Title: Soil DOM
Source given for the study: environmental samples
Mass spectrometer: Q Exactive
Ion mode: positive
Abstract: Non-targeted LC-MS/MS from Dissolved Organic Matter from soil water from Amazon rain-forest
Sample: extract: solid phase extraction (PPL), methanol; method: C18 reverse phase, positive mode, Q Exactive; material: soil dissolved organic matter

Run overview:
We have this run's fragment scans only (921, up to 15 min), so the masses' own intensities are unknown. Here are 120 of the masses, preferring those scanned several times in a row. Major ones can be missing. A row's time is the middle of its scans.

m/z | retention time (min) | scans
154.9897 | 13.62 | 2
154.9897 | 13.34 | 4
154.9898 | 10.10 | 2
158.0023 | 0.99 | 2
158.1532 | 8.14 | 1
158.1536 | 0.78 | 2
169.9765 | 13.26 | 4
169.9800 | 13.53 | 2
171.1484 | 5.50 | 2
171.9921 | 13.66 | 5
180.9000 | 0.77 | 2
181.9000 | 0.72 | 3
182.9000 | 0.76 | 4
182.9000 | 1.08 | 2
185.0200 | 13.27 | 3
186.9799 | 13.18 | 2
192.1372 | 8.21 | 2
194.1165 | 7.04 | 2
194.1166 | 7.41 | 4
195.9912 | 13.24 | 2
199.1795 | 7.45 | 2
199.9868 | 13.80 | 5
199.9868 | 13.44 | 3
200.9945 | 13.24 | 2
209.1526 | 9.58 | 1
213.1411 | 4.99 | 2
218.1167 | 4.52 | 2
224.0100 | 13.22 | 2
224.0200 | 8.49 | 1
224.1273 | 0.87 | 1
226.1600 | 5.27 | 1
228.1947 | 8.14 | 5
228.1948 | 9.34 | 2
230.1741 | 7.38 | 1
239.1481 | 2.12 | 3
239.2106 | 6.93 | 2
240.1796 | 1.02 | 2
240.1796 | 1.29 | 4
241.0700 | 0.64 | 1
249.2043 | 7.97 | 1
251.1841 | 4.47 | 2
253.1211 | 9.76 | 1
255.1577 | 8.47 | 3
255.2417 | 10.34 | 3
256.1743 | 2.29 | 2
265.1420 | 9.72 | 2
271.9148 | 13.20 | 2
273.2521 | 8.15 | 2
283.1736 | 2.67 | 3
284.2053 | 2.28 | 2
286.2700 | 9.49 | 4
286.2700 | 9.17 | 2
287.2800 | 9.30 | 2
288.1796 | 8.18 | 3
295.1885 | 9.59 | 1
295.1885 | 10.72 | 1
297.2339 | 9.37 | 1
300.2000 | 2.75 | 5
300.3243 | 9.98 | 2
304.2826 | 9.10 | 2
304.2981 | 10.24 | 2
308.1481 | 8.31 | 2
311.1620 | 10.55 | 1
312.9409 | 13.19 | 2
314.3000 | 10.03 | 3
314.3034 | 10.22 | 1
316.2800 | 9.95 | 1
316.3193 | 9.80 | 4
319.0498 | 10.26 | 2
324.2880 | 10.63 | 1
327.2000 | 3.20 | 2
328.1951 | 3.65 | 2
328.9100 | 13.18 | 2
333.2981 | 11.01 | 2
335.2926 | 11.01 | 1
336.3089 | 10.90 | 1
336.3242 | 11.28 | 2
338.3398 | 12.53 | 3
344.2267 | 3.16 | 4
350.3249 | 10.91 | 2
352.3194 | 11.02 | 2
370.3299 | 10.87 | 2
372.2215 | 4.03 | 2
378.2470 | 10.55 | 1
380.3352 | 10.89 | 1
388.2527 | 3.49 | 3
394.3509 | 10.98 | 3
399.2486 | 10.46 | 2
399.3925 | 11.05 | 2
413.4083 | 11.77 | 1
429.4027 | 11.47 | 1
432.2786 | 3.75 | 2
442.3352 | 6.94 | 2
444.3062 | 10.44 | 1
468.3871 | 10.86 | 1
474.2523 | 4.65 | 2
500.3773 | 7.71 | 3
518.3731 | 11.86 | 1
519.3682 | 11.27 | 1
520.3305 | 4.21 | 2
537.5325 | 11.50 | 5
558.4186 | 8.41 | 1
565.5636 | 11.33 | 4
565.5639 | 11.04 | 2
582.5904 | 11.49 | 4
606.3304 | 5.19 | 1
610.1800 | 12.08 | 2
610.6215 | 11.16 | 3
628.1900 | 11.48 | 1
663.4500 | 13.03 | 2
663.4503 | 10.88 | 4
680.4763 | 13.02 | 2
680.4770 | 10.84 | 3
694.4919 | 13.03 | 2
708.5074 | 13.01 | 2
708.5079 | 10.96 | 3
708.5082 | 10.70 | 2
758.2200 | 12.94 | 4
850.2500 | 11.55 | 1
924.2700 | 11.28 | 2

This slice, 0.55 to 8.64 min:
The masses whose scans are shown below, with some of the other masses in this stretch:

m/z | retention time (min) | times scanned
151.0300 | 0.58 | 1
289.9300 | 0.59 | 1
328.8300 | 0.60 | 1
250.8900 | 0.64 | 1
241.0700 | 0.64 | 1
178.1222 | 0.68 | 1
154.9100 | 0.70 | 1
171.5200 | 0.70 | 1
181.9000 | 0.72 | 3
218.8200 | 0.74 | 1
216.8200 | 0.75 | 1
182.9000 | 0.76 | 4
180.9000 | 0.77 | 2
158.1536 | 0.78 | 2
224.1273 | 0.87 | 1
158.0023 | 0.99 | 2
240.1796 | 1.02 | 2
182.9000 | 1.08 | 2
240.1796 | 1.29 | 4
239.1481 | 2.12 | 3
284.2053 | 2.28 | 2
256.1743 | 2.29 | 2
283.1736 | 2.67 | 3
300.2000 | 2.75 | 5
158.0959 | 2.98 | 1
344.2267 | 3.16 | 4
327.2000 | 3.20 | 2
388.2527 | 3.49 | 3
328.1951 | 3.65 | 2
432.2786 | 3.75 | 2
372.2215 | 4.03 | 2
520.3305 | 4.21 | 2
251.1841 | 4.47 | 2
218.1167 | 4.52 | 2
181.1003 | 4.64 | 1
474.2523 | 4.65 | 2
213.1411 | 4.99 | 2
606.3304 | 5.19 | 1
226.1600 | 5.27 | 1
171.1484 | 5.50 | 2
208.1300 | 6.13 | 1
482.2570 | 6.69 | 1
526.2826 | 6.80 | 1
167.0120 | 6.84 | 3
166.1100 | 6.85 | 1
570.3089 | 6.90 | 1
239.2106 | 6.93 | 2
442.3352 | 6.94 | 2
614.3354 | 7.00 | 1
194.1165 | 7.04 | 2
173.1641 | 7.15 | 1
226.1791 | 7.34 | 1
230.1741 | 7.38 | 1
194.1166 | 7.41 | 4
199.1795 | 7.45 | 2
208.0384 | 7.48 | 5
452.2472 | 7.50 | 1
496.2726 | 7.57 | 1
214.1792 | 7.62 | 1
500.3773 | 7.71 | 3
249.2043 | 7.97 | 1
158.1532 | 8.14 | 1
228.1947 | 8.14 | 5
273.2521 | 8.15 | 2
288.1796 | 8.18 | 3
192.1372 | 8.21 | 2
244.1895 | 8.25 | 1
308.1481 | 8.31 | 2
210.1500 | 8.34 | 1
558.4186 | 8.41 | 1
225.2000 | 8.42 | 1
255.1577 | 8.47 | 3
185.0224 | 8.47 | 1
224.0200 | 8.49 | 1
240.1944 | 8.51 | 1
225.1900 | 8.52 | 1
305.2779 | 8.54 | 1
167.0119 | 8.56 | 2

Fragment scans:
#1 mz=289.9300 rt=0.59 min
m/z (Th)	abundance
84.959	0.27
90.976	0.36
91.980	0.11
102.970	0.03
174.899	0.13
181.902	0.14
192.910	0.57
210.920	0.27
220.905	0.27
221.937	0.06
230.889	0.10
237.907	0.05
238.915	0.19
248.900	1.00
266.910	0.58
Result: Likely inorganic or metal-containing ion. (p = 0.80)

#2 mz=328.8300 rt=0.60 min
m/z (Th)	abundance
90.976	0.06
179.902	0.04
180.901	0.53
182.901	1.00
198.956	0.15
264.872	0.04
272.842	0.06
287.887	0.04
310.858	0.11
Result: Likely inorganic or metal-containing ion. (p = 0.65)

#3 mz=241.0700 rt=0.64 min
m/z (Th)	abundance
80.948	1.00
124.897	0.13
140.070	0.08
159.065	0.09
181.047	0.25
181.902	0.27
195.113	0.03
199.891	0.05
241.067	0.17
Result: Fragments with one fitting formula: 159.065 C7H11O4+. Formula: undetermined. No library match.

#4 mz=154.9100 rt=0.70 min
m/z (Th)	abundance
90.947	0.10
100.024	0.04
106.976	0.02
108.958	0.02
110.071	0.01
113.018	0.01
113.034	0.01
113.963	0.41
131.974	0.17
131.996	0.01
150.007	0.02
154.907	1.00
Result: Likely inorganic or metal-containing ion. (p = 0.80)

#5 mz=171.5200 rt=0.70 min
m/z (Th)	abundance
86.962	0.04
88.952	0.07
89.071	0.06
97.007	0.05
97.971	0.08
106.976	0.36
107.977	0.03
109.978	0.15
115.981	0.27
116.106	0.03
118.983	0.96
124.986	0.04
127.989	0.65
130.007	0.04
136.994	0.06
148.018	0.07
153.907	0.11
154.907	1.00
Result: Likely inorganic or metal-containing ion. (p = 0.80)

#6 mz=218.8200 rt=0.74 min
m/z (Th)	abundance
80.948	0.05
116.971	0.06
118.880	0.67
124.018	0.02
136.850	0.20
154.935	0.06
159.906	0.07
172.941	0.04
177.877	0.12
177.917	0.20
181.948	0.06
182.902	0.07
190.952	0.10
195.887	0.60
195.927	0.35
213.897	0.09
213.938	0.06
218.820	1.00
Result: Likely inorganic or metal-containing ion. (p = 0.80)

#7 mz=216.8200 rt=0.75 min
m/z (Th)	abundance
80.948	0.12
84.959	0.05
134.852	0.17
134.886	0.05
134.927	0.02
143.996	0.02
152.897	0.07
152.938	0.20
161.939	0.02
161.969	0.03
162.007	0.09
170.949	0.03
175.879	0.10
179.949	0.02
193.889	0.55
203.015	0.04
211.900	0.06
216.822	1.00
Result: Likely inorganic or metal-containing ion. (p = 0.80)

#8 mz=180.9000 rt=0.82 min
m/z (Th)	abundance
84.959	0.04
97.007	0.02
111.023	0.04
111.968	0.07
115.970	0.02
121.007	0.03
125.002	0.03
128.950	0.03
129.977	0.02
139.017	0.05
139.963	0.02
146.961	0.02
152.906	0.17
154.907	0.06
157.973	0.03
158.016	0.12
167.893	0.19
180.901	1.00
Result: Likely inorganic or metal-containing ion. (p = 0.80)

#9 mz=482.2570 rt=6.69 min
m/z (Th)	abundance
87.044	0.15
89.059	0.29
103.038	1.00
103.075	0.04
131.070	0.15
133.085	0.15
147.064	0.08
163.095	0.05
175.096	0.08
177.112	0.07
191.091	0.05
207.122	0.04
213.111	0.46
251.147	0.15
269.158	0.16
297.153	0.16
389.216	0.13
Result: Ion C21H40NO11+, likely [M+NH4]+ of C21H36O11; structure open. (p = 0.86). Class: Carboxylic acids and derivatives.
Peak formulas, by exact mass: 87.044: C4H7O2+; 89.059: C4H9O2+; 103.038: C4H7O3+; 131.070: C6H11O3+; 133.085: C6H13O3+; 147.064: C6H11O4+; 163.095: C7H15O4+; 175.096: C8H15O4+; 177.112: C8H17O4+; 191.091: C8H15O5+; 207.122: C9H19O5+; 213.111: C11H17O4+; 251.147: C11H23O6+; 269.158: C11H25O7+; 297.153: C12H25O8+; 389.216: C19H33O8+ (C2H7NO3 lost)

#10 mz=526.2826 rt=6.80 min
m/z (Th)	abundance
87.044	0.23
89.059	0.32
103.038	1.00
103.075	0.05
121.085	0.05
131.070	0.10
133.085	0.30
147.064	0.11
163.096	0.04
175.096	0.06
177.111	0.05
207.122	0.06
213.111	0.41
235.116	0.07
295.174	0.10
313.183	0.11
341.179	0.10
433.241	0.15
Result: Tentative formulas, best first: C23H44NO12+, score 0.77. If right, neutral C23H40O12, [M+NH4]+. Assuming C23H44NO12+: fragments: 433.241 C21H37O9+, 341.179 C14H29O9+, 313.183 C13H29O8+, 295.174 C13H27O7+, 235.116 C10H19O6+, 213.111 C11H17O4+, 207.122 C9H19O5+, 177.111 C8H17O4+, 175.096 C8H15O4+, 163.096 C7H15O4+, 147.064 C6H11O4+, 133.085 C6H13O3+, 131.070 C6H11O3+, 121.085 C5H13O3+, 103.075 C5H11O2+, 103.038 C4H7O3+, 89.059 C4H9O2+, 87.044 C4H7O2+. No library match.

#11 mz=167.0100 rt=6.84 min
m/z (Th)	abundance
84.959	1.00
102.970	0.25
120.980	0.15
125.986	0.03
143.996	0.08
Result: Probably not a sample metabolite as such: calcium adduct ion, CaC3H8N2O2Na+. (p = 0.86)

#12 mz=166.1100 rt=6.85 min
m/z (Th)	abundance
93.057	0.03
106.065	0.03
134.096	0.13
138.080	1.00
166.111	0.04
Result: Neutral losses: C2H4 to 138.080. Fragments with one fitting formula: 134.096 C9H12N+. Formula: undetermined. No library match.

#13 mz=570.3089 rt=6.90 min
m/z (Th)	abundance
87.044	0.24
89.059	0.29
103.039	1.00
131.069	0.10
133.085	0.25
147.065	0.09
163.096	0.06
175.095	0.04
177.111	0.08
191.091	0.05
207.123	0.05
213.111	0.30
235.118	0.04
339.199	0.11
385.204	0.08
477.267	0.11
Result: Ion C25H48NO13+, likely [M+NH4]+ of C25H44O13; structure open. (p = 0.75).
Peak formulas, by exact mass: 87.044: C4H7O2+; 89.059: C4H9O2+; 103.039: C4H7O3+; 131.069: C6H11O3+; 133.085: C6H13O3+; 147.065: C6H11O4+; 163.096: C7H15O4+; 175.095: C8H15O4+; 177.111: C8H17O4+; 191.091: C8H15O5+; 207.123: C9H19O5+; 213.111: C11H17O4+; 235.118: C10H19O6+; 339.199: C15H31O8+; 385.204: C16H33O10+; 477.267: C23H41O10+ (C2H7NO3 lost)

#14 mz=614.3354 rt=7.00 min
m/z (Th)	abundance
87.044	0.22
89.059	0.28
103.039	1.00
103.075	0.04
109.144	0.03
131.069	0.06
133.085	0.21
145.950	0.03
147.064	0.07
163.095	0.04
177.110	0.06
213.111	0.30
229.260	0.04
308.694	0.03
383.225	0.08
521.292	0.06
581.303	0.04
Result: Ion C27H52NO14+, likely [M+NH4]+ of C27H48O14; structure open. (p = 0.86).
Peak formulas, by exact mass: 87.044: C4H7O2+; 89.059: C4H9O2+; 103.039: C4H7O3+; 103.075: C5H11O2+; 131.069: C6H11O3+; 133.085: C6H13O3+; 147.064: C6H11O4+; 163.095: C7H15O4+; 213.111: C11H17O4+; 383.225: C17H35O9+; 521.292: C25H45O11+ (C2H7NO3 lost)

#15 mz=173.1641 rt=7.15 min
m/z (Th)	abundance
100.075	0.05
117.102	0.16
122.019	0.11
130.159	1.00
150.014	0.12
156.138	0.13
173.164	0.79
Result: [M+H]+ of C9H20N2O; best candidate, uncertain: 1,1-dibutylurea, CCCCN(CCCC)C(N)=O. (p = 0.53). Class: Organic carbonic acids and derivatives.
Peak formulas, by exact mass: 100.075: C5H10NO+ (C4H11N lost); 117.102: C5H13N2O+ (C4H8 lost); 130.159: C8H20N+ (HNCO lost); 156.138: C9H18NO+ (NH3 lost); 173.164: C9H21N2O+ precursor
Structure candidates for C9H20N2O [M+H]+, most likely first: 1,1-dibutylurea, CCCCN(CCCC)C(N)=O: 0.53; not listed: 0.47

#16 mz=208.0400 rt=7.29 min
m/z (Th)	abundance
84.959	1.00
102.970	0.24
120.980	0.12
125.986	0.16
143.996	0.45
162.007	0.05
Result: Likely inorganic or metal-containing ion. (p = 0.80)

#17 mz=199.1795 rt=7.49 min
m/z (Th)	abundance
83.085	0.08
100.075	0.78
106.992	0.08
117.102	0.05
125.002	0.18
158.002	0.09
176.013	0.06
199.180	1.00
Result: Ion C11H23N2O+, likely [M+H]+ of C11H22N2O; structure open. (p = 0.78).
Peak formulas, by exact mass: 83.085: C6H11+; 100.075: C5H10NO+ (C6H13N lost); 117.102: C5H13N2O+ (C6H10 lost); 199.180: C11H23N2O+ precursor

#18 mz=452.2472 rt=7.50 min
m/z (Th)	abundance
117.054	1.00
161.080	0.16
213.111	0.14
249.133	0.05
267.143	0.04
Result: Ion formula probably C20H38NO10+. (p = 0.80).
Peak formulas, by exact mass: 117.054: C5H9O3+; 161.080: C7H13O4+; 213.111: C11H17O4+; 249.133: C11H21O6+; 267.143: C11H23O7+

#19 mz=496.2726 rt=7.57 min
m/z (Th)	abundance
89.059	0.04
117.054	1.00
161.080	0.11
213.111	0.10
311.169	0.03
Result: Ion C22H42NO11+, likely [M+NH4]+ of C22H38O11; structure open. (p = 0.73). Class: Carboxylic acids and derivatives.
Peak formulas, by exact mass: 117.054: C5H9O3+; 161.080: C7H13O4+; 213.111: C11H17O4+

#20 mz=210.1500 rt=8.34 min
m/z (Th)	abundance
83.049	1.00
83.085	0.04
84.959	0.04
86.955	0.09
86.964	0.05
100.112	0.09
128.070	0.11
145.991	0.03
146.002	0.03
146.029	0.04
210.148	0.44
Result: Ion C12H20NO2+, likely [M+H]+ of C12H19NO2; structure open. (p = 0.84).
Peak formulas, by exact mass: 83.049: C5H7O+; 83.085: C6H11+; 100.112: C6H14N+; 128.070: C6H10NO2+ (C6H10 lost); 210.148: C12H20NO2+ precursor

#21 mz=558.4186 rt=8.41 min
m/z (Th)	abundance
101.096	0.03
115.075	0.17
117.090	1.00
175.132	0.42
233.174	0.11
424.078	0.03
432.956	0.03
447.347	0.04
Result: [M+NH4]+ of C27H56O10; best candidate, uncertain: PPG (9), CC(O)COC(C)COC(C)COC(C)COC(C)COC(C)COC(C)COC(C)COC(C)CO. (p = 0.66). Class: Organooxygen compounds.
Peak formulas, by exact mass: 115.075: C6H11O2+; 117.090: C6H13O2+; 175.132: C9H19O3+; 233.174: C12H25O4+
Structure candidates for C27H56O10 [M+NH4]+, most likely first: PPG (9), CC(O)COC(C)COC(C)COC(C)COC(C)COC(C)COC(C)COC(C)COC(C)CO: 0.66; not listed: 0.34

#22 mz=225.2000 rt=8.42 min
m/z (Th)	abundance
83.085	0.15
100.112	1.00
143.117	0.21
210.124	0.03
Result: Formula: undetermined. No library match.

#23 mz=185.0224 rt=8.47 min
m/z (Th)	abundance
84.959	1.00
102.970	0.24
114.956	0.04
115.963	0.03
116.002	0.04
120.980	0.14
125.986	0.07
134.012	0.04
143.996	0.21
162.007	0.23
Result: Probably not a sample metabolite as such: calcium adduct ion, CaC5H9N2O3+. (p = 0.93)

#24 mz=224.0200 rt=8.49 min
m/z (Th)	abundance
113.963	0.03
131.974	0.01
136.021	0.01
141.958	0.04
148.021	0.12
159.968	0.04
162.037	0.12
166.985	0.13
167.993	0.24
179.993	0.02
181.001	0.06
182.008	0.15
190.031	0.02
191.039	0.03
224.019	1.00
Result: Likely 1-(1,3-benzothiazol-2-ylsulfanyl)propan-2-one, CC(=O)CSc1nc2ccccc2s1 (C10H9NOS2, [M+H]+). (p = 0.75). Class: Benzothiazoles.
Peak formulas, by exact mass: 136.021: C7H6NS+ (piece *c1nc2ccccc2s1); 148.021: C8H6NS+ (C2H4OS lost); 162.037: C9H8NS+ (CH2OS lost); 166.985: C7H5NS2+•; 167.993: C7H6NS2+ (piece *Sc1nc2ccccc2s1); 179.993: C8H6NS2+ (C2H4O lost); 181.001: C8H7NS2+•; 182.008: C8H8NS2+ (C2H2O lost); 190.031: C10H8NOS+ (H2S lost); 191.039: C10H9NOS+•; 224.019: C10H10NOS2+ precursor
Structure candidates for C10H9NOS2 [M+H]+, most likely first: 1-(1,3-benzothiazol-2-ylsulfanyl)propan-2-one, CC(=O)CSc1nc2ccccc2s1: 0.75; not listed: 0.25

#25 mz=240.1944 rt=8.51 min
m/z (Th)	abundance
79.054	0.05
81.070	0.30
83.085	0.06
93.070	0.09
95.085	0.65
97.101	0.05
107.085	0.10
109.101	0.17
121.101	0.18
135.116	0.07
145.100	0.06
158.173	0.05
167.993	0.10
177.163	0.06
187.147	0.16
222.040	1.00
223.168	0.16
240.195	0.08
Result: Ion formula C14H26NO2+; adduct and structure open. (p = 0.99).
Peak formulas, by exact mass: 79.054: C6H7+; 81.070: C6H9+; 83.085: C6H11+; 93.070: C7H9+; 95.085: C7H11+; 97.101: C7H13+; 107.085: C8H11+; 109.101: C8H13+; 121.101: C9H13+; 135.116: C10H15+; 145.100: C11H13+; 177.163: C13H21+ (CH5NO2 lost); 187.147: C14H19+ (2 H2O + NH3 lost); 223.168: C14H23O2+ (NH3 lost); 240.195: C14H26NO2+ precursor

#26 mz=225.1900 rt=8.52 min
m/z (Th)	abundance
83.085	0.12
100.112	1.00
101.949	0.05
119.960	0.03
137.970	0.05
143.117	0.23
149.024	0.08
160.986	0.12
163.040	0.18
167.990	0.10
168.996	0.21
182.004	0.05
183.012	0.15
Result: Formula: undetermined. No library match.

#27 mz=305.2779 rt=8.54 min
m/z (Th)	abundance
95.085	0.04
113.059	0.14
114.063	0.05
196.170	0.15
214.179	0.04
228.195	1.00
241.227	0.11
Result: Tentative formulas, best first: C16H37N2O3+, score 0.51. If right, neutral C16H36N2O3, [M+H]+. Assuming C16H37N2O3+: fragment formulas: 241.227 C14H29N2O+, 228.195 C13H26NO2+, 113.059 C6H9O2+, 95.085 C7H11+. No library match.

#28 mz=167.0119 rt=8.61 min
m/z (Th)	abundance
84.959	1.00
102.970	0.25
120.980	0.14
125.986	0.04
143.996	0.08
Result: Likely inorganic or metal-containing ion. (p = 0.80)

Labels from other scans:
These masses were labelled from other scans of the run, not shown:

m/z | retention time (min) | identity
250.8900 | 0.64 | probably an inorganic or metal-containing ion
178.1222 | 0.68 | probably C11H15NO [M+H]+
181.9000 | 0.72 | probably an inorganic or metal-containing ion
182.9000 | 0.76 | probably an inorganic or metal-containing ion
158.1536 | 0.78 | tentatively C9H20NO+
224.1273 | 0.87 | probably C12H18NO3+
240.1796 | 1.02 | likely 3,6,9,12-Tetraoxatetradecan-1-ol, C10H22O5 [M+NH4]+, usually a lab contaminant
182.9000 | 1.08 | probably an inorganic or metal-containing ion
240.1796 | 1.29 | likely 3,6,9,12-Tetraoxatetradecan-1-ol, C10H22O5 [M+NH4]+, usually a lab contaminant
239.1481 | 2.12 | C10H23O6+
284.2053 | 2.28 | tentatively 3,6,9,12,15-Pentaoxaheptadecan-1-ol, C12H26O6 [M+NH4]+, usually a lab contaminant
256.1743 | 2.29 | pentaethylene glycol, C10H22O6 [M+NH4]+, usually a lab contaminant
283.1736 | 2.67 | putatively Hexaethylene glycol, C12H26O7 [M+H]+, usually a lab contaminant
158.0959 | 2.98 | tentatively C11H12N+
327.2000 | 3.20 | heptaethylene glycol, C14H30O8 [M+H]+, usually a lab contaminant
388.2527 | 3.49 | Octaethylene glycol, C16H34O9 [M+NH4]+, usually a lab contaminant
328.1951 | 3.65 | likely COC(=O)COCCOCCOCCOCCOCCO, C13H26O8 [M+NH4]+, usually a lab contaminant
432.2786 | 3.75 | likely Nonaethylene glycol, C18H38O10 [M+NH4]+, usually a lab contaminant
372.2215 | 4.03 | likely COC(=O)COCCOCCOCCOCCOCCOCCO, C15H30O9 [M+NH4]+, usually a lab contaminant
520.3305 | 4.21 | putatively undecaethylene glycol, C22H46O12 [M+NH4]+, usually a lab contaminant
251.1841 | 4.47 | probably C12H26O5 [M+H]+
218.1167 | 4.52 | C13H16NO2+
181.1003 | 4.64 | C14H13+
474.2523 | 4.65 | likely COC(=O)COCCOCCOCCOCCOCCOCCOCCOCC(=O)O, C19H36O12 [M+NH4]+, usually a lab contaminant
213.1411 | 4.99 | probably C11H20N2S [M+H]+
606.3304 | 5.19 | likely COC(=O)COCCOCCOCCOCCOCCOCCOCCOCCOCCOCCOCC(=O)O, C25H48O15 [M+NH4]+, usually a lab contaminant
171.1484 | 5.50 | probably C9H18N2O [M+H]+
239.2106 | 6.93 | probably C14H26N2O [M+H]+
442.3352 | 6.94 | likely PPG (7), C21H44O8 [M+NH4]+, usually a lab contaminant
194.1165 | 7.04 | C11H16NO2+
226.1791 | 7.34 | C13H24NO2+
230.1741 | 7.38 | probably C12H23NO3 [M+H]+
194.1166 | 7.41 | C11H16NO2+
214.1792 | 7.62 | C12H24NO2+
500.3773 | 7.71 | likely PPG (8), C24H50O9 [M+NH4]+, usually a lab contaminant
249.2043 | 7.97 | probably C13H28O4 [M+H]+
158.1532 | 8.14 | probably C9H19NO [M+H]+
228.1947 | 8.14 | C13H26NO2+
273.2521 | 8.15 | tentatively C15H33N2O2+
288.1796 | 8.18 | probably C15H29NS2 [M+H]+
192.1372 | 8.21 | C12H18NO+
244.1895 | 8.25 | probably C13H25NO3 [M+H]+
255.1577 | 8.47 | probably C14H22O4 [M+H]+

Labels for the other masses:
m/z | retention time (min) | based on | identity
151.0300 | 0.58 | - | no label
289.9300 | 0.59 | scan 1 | probably an inorganic or metal-containing ion
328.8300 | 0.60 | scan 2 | probably an inorganic or metal-containing ion
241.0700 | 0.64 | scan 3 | no label
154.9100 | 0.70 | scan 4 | probably an inorganic or metal-containing ion
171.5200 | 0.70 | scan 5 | probably an inorganic or metal-containing ion
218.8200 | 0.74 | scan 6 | probably an inorganic or metal-containing ion
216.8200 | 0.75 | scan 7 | probably an inorganic or metal-containing ion
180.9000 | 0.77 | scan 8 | probably an inorganic or metal-containing ion
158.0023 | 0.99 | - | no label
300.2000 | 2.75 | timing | probably [M+NH4]+ of the molecule that gives 283.1736 (putatively Hexaethylene glycol), usually a lab contaminant
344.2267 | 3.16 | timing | probably [M+NH4]+ of the molecule that gives 327.2000 (heptaethylene glycol), usually a lab contaminant
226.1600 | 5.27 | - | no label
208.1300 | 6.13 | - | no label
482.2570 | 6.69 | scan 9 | probably C21H36O11 [M+NH4]+
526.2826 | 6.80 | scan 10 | no label
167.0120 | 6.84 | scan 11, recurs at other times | probably a calcium adduct ion (perhaps background, or a peak's tail)
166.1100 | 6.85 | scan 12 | no label
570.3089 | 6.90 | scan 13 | probably C25H44O13 [M+NH4]+
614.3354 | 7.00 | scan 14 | probably C27H48O14 [M+NH4]+
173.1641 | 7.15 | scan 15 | tentatively 1,1-dibutylurea, C9H20N2O [M+H]+
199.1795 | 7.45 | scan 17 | probably C11H22N2O [M+H]+
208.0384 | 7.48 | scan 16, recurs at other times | probably an inorganic or metal-containing ion (perhaps background, or a peak's tail)
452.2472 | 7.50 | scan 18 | tentatively C20H38NO10+
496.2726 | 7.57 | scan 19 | probably C22H38O11 [M+NH4]+
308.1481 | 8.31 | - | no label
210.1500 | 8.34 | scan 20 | probably C12H19NO2 [M+H]+
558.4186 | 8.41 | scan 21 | tentatively PPG (9), C27H56O10 [M+NH4]+, usually a lab contaminant
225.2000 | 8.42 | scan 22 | no label
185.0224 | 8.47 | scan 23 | probably a calcium adduct ion
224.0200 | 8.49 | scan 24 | likely 1-(1,3-benzothiazol-2-ylsulfanyl)propan-2-one, C10H9NOS2 [M+H]+, usually a lab contaminant
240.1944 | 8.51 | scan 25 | C14H26NO2+
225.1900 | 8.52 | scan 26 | no label
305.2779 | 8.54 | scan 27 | no label
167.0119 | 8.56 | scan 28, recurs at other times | probably an inorganic or metal-containing ion (perhaps background, or a peak's tail)

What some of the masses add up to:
- At 2.67 min, 2 masses probably come from one molecule, putatively Hexaethylene glycol (C12H26O7), usually a lab contaminant: 283.1736 [M+H]+ and 300.2000 [M+NH4]+.
- At 3.20 min, 2 masses probably come from one molecule, heptaethylene glycol (C14H30O8), usually a lab contaminant: 327.2000 [M+H]+ and 344.2267 [M+NH4]+.